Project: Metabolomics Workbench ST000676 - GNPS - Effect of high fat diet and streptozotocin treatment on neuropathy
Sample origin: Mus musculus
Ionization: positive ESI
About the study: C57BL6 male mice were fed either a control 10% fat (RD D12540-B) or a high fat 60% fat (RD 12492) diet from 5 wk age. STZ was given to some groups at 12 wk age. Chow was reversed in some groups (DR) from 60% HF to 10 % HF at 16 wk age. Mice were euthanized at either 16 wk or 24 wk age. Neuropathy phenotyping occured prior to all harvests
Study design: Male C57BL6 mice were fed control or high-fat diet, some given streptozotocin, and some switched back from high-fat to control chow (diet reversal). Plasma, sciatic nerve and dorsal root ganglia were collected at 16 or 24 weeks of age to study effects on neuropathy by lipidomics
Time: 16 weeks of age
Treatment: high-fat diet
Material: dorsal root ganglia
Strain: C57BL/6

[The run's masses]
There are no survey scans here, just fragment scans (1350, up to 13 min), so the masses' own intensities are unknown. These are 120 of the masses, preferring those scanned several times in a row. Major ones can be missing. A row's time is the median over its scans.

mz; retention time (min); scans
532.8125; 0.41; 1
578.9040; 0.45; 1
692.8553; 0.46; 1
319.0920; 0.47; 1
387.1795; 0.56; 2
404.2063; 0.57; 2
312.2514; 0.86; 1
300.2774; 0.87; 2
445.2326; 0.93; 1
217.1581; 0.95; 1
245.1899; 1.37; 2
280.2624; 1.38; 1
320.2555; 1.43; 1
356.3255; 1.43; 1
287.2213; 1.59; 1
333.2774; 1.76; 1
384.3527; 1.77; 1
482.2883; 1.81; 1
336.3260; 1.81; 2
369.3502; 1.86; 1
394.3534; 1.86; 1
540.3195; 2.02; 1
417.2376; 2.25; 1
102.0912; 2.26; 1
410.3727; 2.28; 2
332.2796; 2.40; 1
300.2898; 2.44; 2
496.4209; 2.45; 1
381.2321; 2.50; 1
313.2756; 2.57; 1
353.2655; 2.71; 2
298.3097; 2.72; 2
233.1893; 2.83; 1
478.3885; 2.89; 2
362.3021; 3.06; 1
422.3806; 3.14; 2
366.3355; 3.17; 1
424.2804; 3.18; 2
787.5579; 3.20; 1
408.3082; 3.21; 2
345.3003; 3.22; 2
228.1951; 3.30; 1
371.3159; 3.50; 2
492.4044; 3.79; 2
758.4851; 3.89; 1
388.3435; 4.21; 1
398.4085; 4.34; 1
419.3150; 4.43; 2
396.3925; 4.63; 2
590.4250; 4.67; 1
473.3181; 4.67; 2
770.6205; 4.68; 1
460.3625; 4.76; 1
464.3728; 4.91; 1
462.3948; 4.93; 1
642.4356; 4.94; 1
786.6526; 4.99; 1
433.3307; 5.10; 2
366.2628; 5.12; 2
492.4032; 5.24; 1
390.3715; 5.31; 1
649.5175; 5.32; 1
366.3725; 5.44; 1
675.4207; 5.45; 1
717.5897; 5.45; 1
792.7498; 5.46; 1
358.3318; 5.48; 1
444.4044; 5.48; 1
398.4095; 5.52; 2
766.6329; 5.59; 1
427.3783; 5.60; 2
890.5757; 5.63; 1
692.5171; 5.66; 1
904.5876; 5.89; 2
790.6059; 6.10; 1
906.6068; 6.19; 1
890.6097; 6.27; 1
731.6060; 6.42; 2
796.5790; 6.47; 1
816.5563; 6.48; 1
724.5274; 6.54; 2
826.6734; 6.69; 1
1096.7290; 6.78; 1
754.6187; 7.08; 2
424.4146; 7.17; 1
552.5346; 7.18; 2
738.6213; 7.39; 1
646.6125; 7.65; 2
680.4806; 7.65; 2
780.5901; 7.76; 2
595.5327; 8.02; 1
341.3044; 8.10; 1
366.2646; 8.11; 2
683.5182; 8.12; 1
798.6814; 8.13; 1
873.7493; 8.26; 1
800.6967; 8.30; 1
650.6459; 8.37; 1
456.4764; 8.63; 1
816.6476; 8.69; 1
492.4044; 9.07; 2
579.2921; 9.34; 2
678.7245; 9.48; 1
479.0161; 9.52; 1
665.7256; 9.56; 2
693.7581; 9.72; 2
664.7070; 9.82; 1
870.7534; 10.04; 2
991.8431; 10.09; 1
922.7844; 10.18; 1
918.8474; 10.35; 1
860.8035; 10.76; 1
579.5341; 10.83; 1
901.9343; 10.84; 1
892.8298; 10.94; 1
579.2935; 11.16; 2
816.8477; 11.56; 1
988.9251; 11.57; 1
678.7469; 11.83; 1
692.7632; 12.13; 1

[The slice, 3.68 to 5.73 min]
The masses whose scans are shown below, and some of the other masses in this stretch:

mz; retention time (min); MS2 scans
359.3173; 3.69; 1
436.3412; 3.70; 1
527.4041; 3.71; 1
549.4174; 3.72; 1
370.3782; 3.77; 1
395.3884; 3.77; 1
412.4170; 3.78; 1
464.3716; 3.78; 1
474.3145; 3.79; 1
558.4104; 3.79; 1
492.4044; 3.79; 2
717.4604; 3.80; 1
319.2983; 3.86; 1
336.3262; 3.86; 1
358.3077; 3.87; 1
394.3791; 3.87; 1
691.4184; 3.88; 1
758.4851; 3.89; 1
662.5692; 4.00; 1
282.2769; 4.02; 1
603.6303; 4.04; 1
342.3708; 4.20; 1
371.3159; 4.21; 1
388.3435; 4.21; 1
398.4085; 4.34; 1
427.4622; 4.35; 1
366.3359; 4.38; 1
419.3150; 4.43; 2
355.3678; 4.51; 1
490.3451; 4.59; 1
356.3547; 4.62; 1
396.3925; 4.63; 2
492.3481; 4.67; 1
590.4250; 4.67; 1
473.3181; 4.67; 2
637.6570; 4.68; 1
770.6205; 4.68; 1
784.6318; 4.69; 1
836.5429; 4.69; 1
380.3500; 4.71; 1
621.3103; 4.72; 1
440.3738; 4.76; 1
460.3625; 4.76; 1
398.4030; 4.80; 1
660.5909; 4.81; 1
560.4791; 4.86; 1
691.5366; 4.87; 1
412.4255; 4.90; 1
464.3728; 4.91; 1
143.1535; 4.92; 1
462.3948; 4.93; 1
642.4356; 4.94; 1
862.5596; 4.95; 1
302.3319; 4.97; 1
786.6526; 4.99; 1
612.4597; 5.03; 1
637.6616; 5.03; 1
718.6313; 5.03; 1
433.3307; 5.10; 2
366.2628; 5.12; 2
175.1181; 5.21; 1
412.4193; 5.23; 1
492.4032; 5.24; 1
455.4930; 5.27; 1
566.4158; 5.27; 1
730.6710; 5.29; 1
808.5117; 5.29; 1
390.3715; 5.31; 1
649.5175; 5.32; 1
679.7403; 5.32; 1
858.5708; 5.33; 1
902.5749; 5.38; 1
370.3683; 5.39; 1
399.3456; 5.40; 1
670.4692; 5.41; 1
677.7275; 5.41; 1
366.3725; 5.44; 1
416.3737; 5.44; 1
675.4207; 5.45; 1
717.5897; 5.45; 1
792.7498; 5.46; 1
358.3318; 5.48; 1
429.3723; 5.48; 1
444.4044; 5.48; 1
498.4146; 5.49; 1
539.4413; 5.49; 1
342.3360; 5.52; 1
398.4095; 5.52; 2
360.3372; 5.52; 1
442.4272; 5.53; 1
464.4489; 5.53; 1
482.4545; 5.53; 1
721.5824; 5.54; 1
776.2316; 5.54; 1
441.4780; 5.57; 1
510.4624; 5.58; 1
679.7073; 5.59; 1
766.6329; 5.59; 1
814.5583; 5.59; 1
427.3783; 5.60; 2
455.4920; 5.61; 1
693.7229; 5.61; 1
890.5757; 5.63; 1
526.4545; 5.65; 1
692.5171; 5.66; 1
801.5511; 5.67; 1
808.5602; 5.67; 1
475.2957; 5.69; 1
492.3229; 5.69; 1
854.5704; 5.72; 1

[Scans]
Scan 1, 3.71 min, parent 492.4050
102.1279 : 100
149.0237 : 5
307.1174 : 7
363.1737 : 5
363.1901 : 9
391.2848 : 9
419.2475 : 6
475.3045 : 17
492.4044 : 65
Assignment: Ion formula probably C30H54NO4+. A better scan would help confirm this.
Annotated peaks: 492.4044 = precursor; 391.2848 = C24H39O4+; 149.0237 = C8H5O3+

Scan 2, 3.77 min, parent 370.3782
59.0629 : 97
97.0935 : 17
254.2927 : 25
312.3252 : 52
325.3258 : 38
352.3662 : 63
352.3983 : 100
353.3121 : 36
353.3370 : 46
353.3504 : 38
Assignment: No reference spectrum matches. No confident formula. Neutral losses: NH3 to 353.3504, H2O to 352.3662.

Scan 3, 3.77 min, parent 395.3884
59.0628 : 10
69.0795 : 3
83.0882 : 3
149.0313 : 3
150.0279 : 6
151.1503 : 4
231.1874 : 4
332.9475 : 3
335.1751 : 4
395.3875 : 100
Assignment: Ion formula probably C26H51O2+. A better scan would help confirm this.

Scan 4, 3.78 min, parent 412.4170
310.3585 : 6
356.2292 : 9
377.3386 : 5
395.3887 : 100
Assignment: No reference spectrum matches. Tentative formulas, best first: C26H54NO2+ 0.51. If right, neutral C26H53NO2, [M+H]+. Neutral losses: NH3 to 395.3887.

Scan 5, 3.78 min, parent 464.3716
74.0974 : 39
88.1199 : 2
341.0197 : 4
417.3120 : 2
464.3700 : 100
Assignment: Ion formula probably C28H50NO4+. A better scan would help confirm this.

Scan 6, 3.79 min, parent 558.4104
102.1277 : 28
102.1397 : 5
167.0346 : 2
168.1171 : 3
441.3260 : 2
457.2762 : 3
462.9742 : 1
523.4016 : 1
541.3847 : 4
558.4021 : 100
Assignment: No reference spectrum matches. No confident formula. Neutral losses: NH3 to 541.3847. Low-mass fragments fit 102.1277 C6H16N+.

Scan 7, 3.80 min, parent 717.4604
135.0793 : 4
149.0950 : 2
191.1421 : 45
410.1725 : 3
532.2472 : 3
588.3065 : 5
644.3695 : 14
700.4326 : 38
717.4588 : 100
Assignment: Tentatively Antioxidant TH-1790, Cc1cc(C(C)(C)C)c(O)c(C)c1Cn1c(=O)n(Cc2c(C)cc(C(C)(C)C)c(O)c2C)c(=O)n(Cc2c(C)cc(C(C)(C)C)c(O)c2C)c1=O (C42H57N3O6, [M+NH4]+). Class: Benzene and substituted derivatives.
Chance of each structure for C42H57N3O6 [M+NH4]+: 65% Antioxidant TH-1790, Cc1cc(C(C)(C)C)c(O)c(C)c1Cn1c(=O)n(Cc2c(C)cc(C(C)(C)C)c(O)c2C)c(=O)n(Cc2c(C)cc(C(C)(C)C)c(O)c2C)c1=O; 35% other
Annotated peaks: 717.4588 = precursor; 700.4326 = C42H58N3O6+; 644.3695 = C38H50N3O6+; 588.3065 = C34H42N3O6+; 191.1421 = C13H19O+; 149.0950 = C10H13O+

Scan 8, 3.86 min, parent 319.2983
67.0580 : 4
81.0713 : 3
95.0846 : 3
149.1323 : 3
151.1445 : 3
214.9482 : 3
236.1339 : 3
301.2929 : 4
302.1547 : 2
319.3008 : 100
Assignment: Ion formula probably C22H39O+. This ion alone may not settle the call.

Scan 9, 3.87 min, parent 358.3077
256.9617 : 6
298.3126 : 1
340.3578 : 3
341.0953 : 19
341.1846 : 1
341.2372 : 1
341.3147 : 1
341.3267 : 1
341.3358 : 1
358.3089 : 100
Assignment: Composition C22H41NNaO+; not identified further. This ion alone may not settle the call.

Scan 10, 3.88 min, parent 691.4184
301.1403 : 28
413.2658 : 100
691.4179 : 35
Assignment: Ion formula probably C40H60NaO8+.
Annotated peaks: 691.4179 = precursor; 301.1403 = C16H22NaO4+

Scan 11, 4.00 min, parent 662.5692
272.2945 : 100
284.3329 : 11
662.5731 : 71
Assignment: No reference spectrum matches. Tentative formulas, best first: C41H76NO5+ 0.11.

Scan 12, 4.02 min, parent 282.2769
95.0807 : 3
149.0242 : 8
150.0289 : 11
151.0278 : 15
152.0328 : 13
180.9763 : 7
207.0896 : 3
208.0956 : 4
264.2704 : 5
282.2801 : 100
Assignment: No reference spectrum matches. No confident formula.

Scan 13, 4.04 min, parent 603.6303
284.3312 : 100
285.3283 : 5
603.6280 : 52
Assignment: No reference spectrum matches. Tentative formulas, best first: C39H79N4+ 0.10.

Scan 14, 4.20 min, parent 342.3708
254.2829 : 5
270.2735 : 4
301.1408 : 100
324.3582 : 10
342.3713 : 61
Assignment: Ion formula probably C22H48NO+.

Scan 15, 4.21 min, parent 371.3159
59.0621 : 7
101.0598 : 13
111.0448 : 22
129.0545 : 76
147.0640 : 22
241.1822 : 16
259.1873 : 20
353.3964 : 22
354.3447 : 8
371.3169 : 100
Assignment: Tentatively Di(2-ethylhexyl) adipate, CCCCC(CC)COC(=O)CCCCC(=O)OCC(CC)CCCC (C22H42O4, [M+H]+). A better scan would help confirm this.
Chance of each structure for C22H42O4 [M+H]+: 50% Di(2-ethylhexyl) adipate, CCCCC(CC)COC(=O)CCCCC(=O)OCC(CC)CCCC; 11% Dioctyl adipate, CCCCCCCCOC(=O)CCCCC(=O)OCCCCCCCC; 39% other
Annotated peaks: 371.3169 = precursor; 147.0640 = C6H11O4+; 129.0545 = C6H9O3+; 111.0448 = C6H7O2+; 101.0598 = C5H9O2+

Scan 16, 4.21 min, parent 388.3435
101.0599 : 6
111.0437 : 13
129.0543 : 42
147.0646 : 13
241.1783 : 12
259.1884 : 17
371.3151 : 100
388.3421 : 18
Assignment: Elutes with scan 15, and together they fit one molecule, C22H42O4, as [M+H]+ there and [M+NH4]+ here. [M+NH4]+ of C22H42O4, probably Di(2-ethylhexyl) adipate, CCCCC(CC)COC(=O)CCCCC(=O)OCC(CC)CCCC. Class: Fatty Acyls.
Chance of each structure for C22H42O4 [M+NH4]+: 85% Di(2-ethylhexyl) adipate, CCCCC(CC)COC(=O)CCCCC(=O)OCC(CC)CCCC; 7% Dioctyl adipate, CCCCCCCCOC(=O)CCCCC(=O)OCCCCCCCC; 8% other
Annotated peaks: 388.3421 = precursor; 371.3151 = C22H43O4+; 147.0646 = C6H11O4+; 129.0543 = C6H9O3+; 111.0437 = C6H7O2+; 101.0599 = C5H9O2+

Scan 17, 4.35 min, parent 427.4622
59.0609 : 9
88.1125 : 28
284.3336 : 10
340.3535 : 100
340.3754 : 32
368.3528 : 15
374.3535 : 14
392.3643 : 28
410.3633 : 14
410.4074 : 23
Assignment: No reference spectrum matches. No confident formula. Low-mass fragments fit 88.1125 C5H14N+, 59.0609 C2H7N2+.

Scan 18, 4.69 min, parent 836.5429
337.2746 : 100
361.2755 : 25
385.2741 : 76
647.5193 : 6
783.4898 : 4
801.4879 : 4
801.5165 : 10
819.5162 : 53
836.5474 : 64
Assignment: Composition C46H79NO10P+; not identified further.
Annotated peaks: 836.5474 = precursor; 819.5162 = C46H76O10P+; 385.2741 = C25H37O3+; 361.2755 = C26H35N+•; 337.2746 = C21H37O3+

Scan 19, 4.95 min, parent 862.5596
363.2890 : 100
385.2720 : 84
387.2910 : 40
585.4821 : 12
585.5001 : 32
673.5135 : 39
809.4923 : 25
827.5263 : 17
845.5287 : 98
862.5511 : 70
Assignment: Formula only (level 4): ion C48H81NO10P+; adduct uncertain.
Annotated peaks: 862.5511 = precursor; 845.5287 = C48H78O10P+; 673.5135 = C38H74O7P+; 363.2890 = C23H39O3+

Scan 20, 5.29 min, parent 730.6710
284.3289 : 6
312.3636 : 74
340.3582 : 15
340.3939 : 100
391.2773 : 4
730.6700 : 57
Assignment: Precursor ion composition C47H88NO4+; no structure assigned.
Annotated peaks: 730.6700 = precursor; 340.3939 = C23H50N+; 340.3582 = C22H46NO+; 312.3636 = C21H46N+

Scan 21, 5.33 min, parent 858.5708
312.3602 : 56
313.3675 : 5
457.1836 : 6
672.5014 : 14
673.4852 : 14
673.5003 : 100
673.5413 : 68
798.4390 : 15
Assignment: Ion formula probably C50H76N5O7+. This ion alone may not settle the call.

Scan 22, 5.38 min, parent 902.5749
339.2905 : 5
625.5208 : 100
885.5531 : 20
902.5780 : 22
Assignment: Composition C47H85NO13P+; not identified further. Class: Glycerophospholipids.
Annotated peaks: 902.5780 = precursor; 339.2905 = C21H39O3+

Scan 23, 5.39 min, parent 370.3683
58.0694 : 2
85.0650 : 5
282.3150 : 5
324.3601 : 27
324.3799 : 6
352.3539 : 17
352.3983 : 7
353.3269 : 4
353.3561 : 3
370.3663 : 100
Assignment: Ion formula probably C23H48NO2+.

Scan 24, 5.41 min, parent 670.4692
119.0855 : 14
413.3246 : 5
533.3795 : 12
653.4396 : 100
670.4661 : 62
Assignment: Likely formula C40H60O7 ([M+NH4]+, ion C40H64NO7+).
Annotated peaks: 670.4661 = precursor; 653.4396 = C40H61O7+; 413.3246 = C24H45O5+; 119.0855 = C9H11+

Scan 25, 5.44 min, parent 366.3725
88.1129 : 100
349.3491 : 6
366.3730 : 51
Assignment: Ion formula probably C24H48NO+. A better scan would help confirm this.
Annotated peaks: 366.3730 = precursor; 88.1129 = C5H14N+

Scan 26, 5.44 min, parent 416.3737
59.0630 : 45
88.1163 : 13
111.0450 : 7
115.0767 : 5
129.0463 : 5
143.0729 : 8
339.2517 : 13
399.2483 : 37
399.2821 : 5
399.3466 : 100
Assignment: Ion formula probably C24H50NO4+.

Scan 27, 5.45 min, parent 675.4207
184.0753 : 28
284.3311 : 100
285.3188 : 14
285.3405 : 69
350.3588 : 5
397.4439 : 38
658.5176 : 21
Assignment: Ion formula probably C40H60NaO7+. This ion alone may not settle the call.

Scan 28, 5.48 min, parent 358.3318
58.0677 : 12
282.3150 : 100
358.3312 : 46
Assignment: Ion formula probably C21H44NO3+.
Annotated peaks: 358.3312 = precursor; 282.3150 = C19H40N+

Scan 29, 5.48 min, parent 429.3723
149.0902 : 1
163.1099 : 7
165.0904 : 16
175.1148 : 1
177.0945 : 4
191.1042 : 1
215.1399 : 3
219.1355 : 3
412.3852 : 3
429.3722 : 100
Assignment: Composition C29H49O2+; not identified further. A better scan would help confirm this.

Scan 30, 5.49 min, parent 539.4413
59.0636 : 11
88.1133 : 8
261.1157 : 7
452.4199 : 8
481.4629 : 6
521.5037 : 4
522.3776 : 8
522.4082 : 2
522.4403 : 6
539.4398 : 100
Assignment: Ion formula probably C31H59N2O5+. This ion alone may not settle the call.

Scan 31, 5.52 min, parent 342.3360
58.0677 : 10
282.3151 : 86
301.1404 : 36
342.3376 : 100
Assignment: Ion formula probably C21H44NO2+.
Annotated peaks: 342.3376 = precursor; 282.3151 = C19H40N+

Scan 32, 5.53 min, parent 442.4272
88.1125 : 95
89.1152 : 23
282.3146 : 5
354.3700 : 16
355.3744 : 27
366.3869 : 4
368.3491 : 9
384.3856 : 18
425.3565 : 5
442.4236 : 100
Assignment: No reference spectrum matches. Tentative formulas, best first: C27H56NO3+ 0.52. If right, neutral C27H55NO3, [M+H]+. Under C27H56NO3+: assigned product ions: 282.3146 C19H40N+, 88.1125 C5H14N+.

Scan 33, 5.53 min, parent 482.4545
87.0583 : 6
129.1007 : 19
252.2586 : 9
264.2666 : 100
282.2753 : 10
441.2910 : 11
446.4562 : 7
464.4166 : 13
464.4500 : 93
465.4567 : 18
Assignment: Ion formula probably C30H60NO3+. A better scan would help confirm this.

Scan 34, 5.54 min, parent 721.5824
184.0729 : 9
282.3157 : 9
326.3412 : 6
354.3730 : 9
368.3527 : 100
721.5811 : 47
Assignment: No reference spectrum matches. Tentative formulas, best first: C39H82N2O7P+ 0.19.

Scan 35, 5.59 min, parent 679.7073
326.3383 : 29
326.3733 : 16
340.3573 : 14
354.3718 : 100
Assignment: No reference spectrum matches. Tentative formulas, best first: C44H91N2O2+ 0.18.

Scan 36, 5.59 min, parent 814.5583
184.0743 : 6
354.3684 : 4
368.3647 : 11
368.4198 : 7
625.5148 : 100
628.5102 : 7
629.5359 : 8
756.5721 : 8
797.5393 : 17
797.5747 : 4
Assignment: Fragments are those of a phosphatidylglycerol (or its isomer BMP). Mass fits PG 38:5, C44H77O10P, as [M+NH4]+.
Annotated peaks: 629.5359 = C37H73O7+

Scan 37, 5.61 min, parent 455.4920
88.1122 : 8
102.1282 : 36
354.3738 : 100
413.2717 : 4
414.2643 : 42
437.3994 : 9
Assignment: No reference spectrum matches. No confident formula. Low-mass fragments fit 102.1282 C6H16N+, 88.1122 C5H14N+.

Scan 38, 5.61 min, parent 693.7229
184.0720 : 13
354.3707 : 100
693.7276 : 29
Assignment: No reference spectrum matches. Tentative formulas, best first: C45H93N2O2+ 0.28.

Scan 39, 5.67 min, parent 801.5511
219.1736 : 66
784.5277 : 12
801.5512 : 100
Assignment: Tentatively Irganox 3114, CC(C)(C)c1cc(Cn2c(=O)n(Cc3cc(C(C)(C)C)c(O)c(C(C)(C)C)c3)c(=O)n(Cc3cc(C(C)(C)C)c(O)c(C(C)(C)C)c3)c2=O)cc(C(C)(C)C)c1O (C48H69N3O6, [M+NH4]+).
Chance of each structure for C48H69N3O6 [M+NH4]+: 65% Irganox 3114, CC(C)(C)c1cc(Cn2c(=O)n(Cc3cc(C(C)(C)C)c(O)c(C(C)(C)C)c3)c(=O)n(Cc3cc(C(C)(C)C)c(O)c(C(C)(C)C)c3)c2=O)cc(C(C)(C)C)c1O; 35% other
Annotated peaks: 801.5512 = precursor; 784.5277 = C48H70N3O6+; 219.1736 = C15H23O+

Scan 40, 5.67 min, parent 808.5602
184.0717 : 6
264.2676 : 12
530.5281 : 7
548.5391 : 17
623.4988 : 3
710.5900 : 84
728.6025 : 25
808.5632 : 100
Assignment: Likely formula C42H81NO11S ([M+H]+, ion C42H82NO11S+). Class: Sphingolipids.
Chance of each structure for C42H81NO11S [M+H]+: 23% CCCCCCCCCCCCCC=CC(O)C(COC1OC(CO)C(OS(=O)(=O)O)C(O)C1O)NC(=O)CCCCCCCCCCCCCCCCC; 4% CCCCCC=CC(O)C(COC1OC(CO)C(O)C(OSOOO)C1O)NC(=O)CCCCCCCCCCCCCCCCCCCCCCCCC; 73% other
Annotated peaks: 808.5632 = precursor; 728.6025 = C42H82NO8+; 710.5900 = C42H80NO7+; 548.5391 = C36H70NO2+; 530.5281 = C36H68NO+; 264.2676 = C18H34N+

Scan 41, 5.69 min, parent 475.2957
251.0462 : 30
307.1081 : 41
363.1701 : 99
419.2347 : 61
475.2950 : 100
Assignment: Tentatively bis(2,4-ditert-butylphenyl) hydrogen phosphate, CC(C)(C)c1ccc(OP(=O)(O)Oc2ccc(C(C)(C)C)cc2C(C)(C)C)c(C(C)(C)C)c1 (C28H43O4P, [M+H]+). Class: Organic phosphoric acids and derivatives.
Chance of each structure for C28H43O4P [M+H]+: 59% bis(2,4-ditert-butylphenyl) hydrogen phosphate, CC(C)(C)c1ccc(OP(=O)(O)Oc2ccc(C(C)(C)C)cc2C(C)(C)C)c(C(C)(C)C)c1; 41% other
Annotated peaks: 475.2950 = precursor; 419.2347 = C24H36O4P+; 363.1701 = C20H28O4P+; 307.1081 = C16H20O4P+; 251.0462 = C12H12O4P+

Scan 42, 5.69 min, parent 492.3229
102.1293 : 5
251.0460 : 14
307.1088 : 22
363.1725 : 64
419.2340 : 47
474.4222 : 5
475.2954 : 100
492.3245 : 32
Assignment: Comes out with scan 41, and together they fit one molecule, C28H43O4P, as [M+H]+ there and [M+NH4]+ here. Tentatively bis(2,4-ditert-butylphenyl) hydrogen phosphate, CC(C)(C)c1ccc(OP(=O)(O)Oc2ccc(C(C)(C)C)cc2C(C)(C)C)c(C(C)(C)C)c1 (C28H43O4P, [M+NH4]+).
Chance of each structure for C28H43O4P [M+NH4]+: 63% bis(2,4-ditert-butylphenyl) hydrogen phosphate, CC(C)(C)c1ccc(OP(=O)(O)Oc2ccc(C(C)(C)C)cc2C(C)(C)C)c(C(C)(C)C)c1; 37% other
Annotated peaks: 492.3245 = precursor; 475.2954 = C28H44O4P+; 419.2340 = C24H36O4P+; 363.1725 = C20H28O4P+; 307.1088 = C16H20O4P+; 251.0460 = C12H12O4P+

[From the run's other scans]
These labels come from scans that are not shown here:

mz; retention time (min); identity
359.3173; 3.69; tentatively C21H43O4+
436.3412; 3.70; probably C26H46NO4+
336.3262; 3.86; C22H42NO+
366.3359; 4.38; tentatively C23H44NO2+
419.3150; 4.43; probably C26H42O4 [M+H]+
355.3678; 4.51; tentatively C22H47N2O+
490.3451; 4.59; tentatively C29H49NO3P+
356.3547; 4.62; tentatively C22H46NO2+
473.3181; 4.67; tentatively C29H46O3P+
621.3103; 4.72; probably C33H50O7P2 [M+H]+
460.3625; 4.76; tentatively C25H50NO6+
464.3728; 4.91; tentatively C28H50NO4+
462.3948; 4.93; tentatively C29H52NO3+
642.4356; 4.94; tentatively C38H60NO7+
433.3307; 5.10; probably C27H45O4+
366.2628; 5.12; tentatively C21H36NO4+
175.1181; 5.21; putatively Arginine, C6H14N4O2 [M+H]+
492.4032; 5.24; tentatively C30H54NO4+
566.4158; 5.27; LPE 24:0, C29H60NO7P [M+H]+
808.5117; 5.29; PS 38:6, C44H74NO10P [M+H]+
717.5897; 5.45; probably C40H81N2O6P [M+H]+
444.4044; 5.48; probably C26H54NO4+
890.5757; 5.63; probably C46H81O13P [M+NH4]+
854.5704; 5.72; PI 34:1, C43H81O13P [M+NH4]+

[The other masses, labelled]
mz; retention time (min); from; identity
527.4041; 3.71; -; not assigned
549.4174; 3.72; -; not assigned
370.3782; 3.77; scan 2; not assigned
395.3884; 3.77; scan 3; tentatively C26H51O2+
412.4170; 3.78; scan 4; not assigned
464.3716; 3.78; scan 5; tentatively C28H50NO4+
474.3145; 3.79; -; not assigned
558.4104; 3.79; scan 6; not assigned
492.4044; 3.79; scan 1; tentatively C30H54NO4+
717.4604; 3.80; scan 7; tentatively Antioxidant TH-1790, C42H57N3O6 [M+NH4]+, usually a lab contaminant
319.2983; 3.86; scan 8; tentatively C22H39O+
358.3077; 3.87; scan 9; probably C22H41NNaO+
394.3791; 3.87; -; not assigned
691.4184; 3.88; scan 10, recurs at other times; tentatively C40H60NaO8+ (perhaps background, or a peak's tail)
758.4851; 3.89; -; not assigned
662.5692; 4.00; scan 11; not assigned
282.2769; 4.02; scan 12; not assigned
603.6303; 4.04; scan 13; not assigned
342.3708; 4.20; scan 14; tentatively C22H48NO+
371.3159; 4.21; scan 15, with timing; probably [M+H]+ of the molecule that gives 388.3435 (likely Di(2-ethylhexyl) adipate), usually a lab contaminant
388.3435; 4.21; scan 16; likely Di(2-ethylhexyl) adipate, C22H42O4 [M+NH4]+, usually a lab contaminant
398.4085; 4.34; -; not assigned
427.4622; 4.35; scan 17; not assigned
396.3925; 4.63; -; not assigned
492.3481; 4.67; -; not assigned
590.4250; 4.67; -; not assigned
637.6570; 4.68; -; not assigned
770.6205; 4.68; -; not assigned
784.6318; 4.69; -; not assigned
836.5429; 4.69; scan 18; C46H79NO10P+
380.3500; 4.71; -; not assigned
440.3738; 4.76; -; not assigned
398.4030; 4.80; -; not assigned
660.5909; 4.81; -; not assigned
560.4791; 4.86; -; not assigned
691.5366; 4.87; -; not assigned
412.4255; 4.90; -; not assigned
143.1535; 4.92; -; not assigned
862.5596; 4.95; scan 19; C48H81NO10P+
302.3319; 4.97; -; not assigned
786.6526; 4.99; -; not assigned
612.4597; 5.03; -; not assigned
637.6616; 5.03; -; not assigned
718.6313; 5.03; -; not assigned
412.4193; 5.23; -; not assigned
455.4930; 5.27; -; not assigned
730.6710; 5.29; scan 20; C47H88NO4+
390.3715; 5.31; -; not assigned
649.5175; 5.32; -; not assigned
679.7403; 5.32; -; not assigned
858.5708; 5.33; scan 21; tentatively C50H76N5O7+
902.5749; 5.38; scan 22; C47H85NO13P+
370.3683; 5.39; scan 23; tentatively C23H48NO2+
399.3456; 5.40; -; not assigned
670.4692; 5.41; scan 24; probably C40H60O7 [M+NH4]+
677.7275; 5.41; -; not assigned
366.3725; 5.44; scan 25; tentatively C24H48NO+
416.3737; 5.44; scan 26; tentatively C24H50NO4+
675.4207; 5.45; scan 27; tentatively C40H60NaO7+
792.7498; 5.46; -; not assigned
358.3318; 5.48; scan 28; tentatively C21H44NO3+
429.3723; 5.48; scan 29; probably C29H49O2+
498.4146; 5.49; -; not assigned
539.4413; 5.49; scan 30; tentatively C31H59N2O5+
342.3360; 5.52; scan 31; tentatively C21H44NO2+
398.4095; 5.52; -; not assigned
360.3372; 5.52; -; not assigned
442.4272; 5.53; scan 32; not assigned
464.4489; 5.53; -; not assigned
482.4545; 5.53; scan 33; tentatively C30H60NO3+
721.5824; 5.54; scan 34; not assigned
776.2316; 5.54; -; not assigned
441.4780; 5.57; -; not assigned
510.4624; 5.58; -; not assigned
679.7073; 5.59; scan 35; not assigned
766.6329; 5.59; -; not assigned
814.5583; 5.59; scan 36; PG 38:5 or its isomer BMP, C44H77O10P [M+NH4]+
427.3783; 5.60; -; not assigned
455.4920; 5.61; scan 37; not assigned
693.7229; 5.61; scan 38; not assigned
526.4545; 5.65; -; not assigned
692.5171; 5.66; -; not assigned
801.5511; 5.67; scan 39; tentatively Irganox 3114, C48H69N3O6 [M+NH4]+, usually a lab contaminant
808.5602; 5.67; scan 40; probably C42H81NO11S [M+H]+
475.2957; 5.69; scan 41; tentatively bis(2,4-ditert-butylphenyl) hydrogen phosphate, C28H43O4P [M+H]+, usually a lab contaminant
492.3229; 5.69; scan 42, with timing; probably [M+NH4]+ of the molecule that gives 475.2957 (C28H43O4P), usually a lab contaminant

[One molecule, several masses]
- At 4.21 min, 2 masses probably come from one molecule, likely Di(2-ethylhexyl) adipate (C22H42O4), usually a lab contaminant: 388.3435 [M+NH4]+ and 371.3159 [M+H]+.
- At 5.69 min, 2 masses probably come from one molecule, tentatively bis(2,4-ditert-butylphenyl) hydrogen phosphate (C28H43O4P), usually a lab contaminant: 475.2957 [M+H]+ and 492.3229 [M+NH4]+.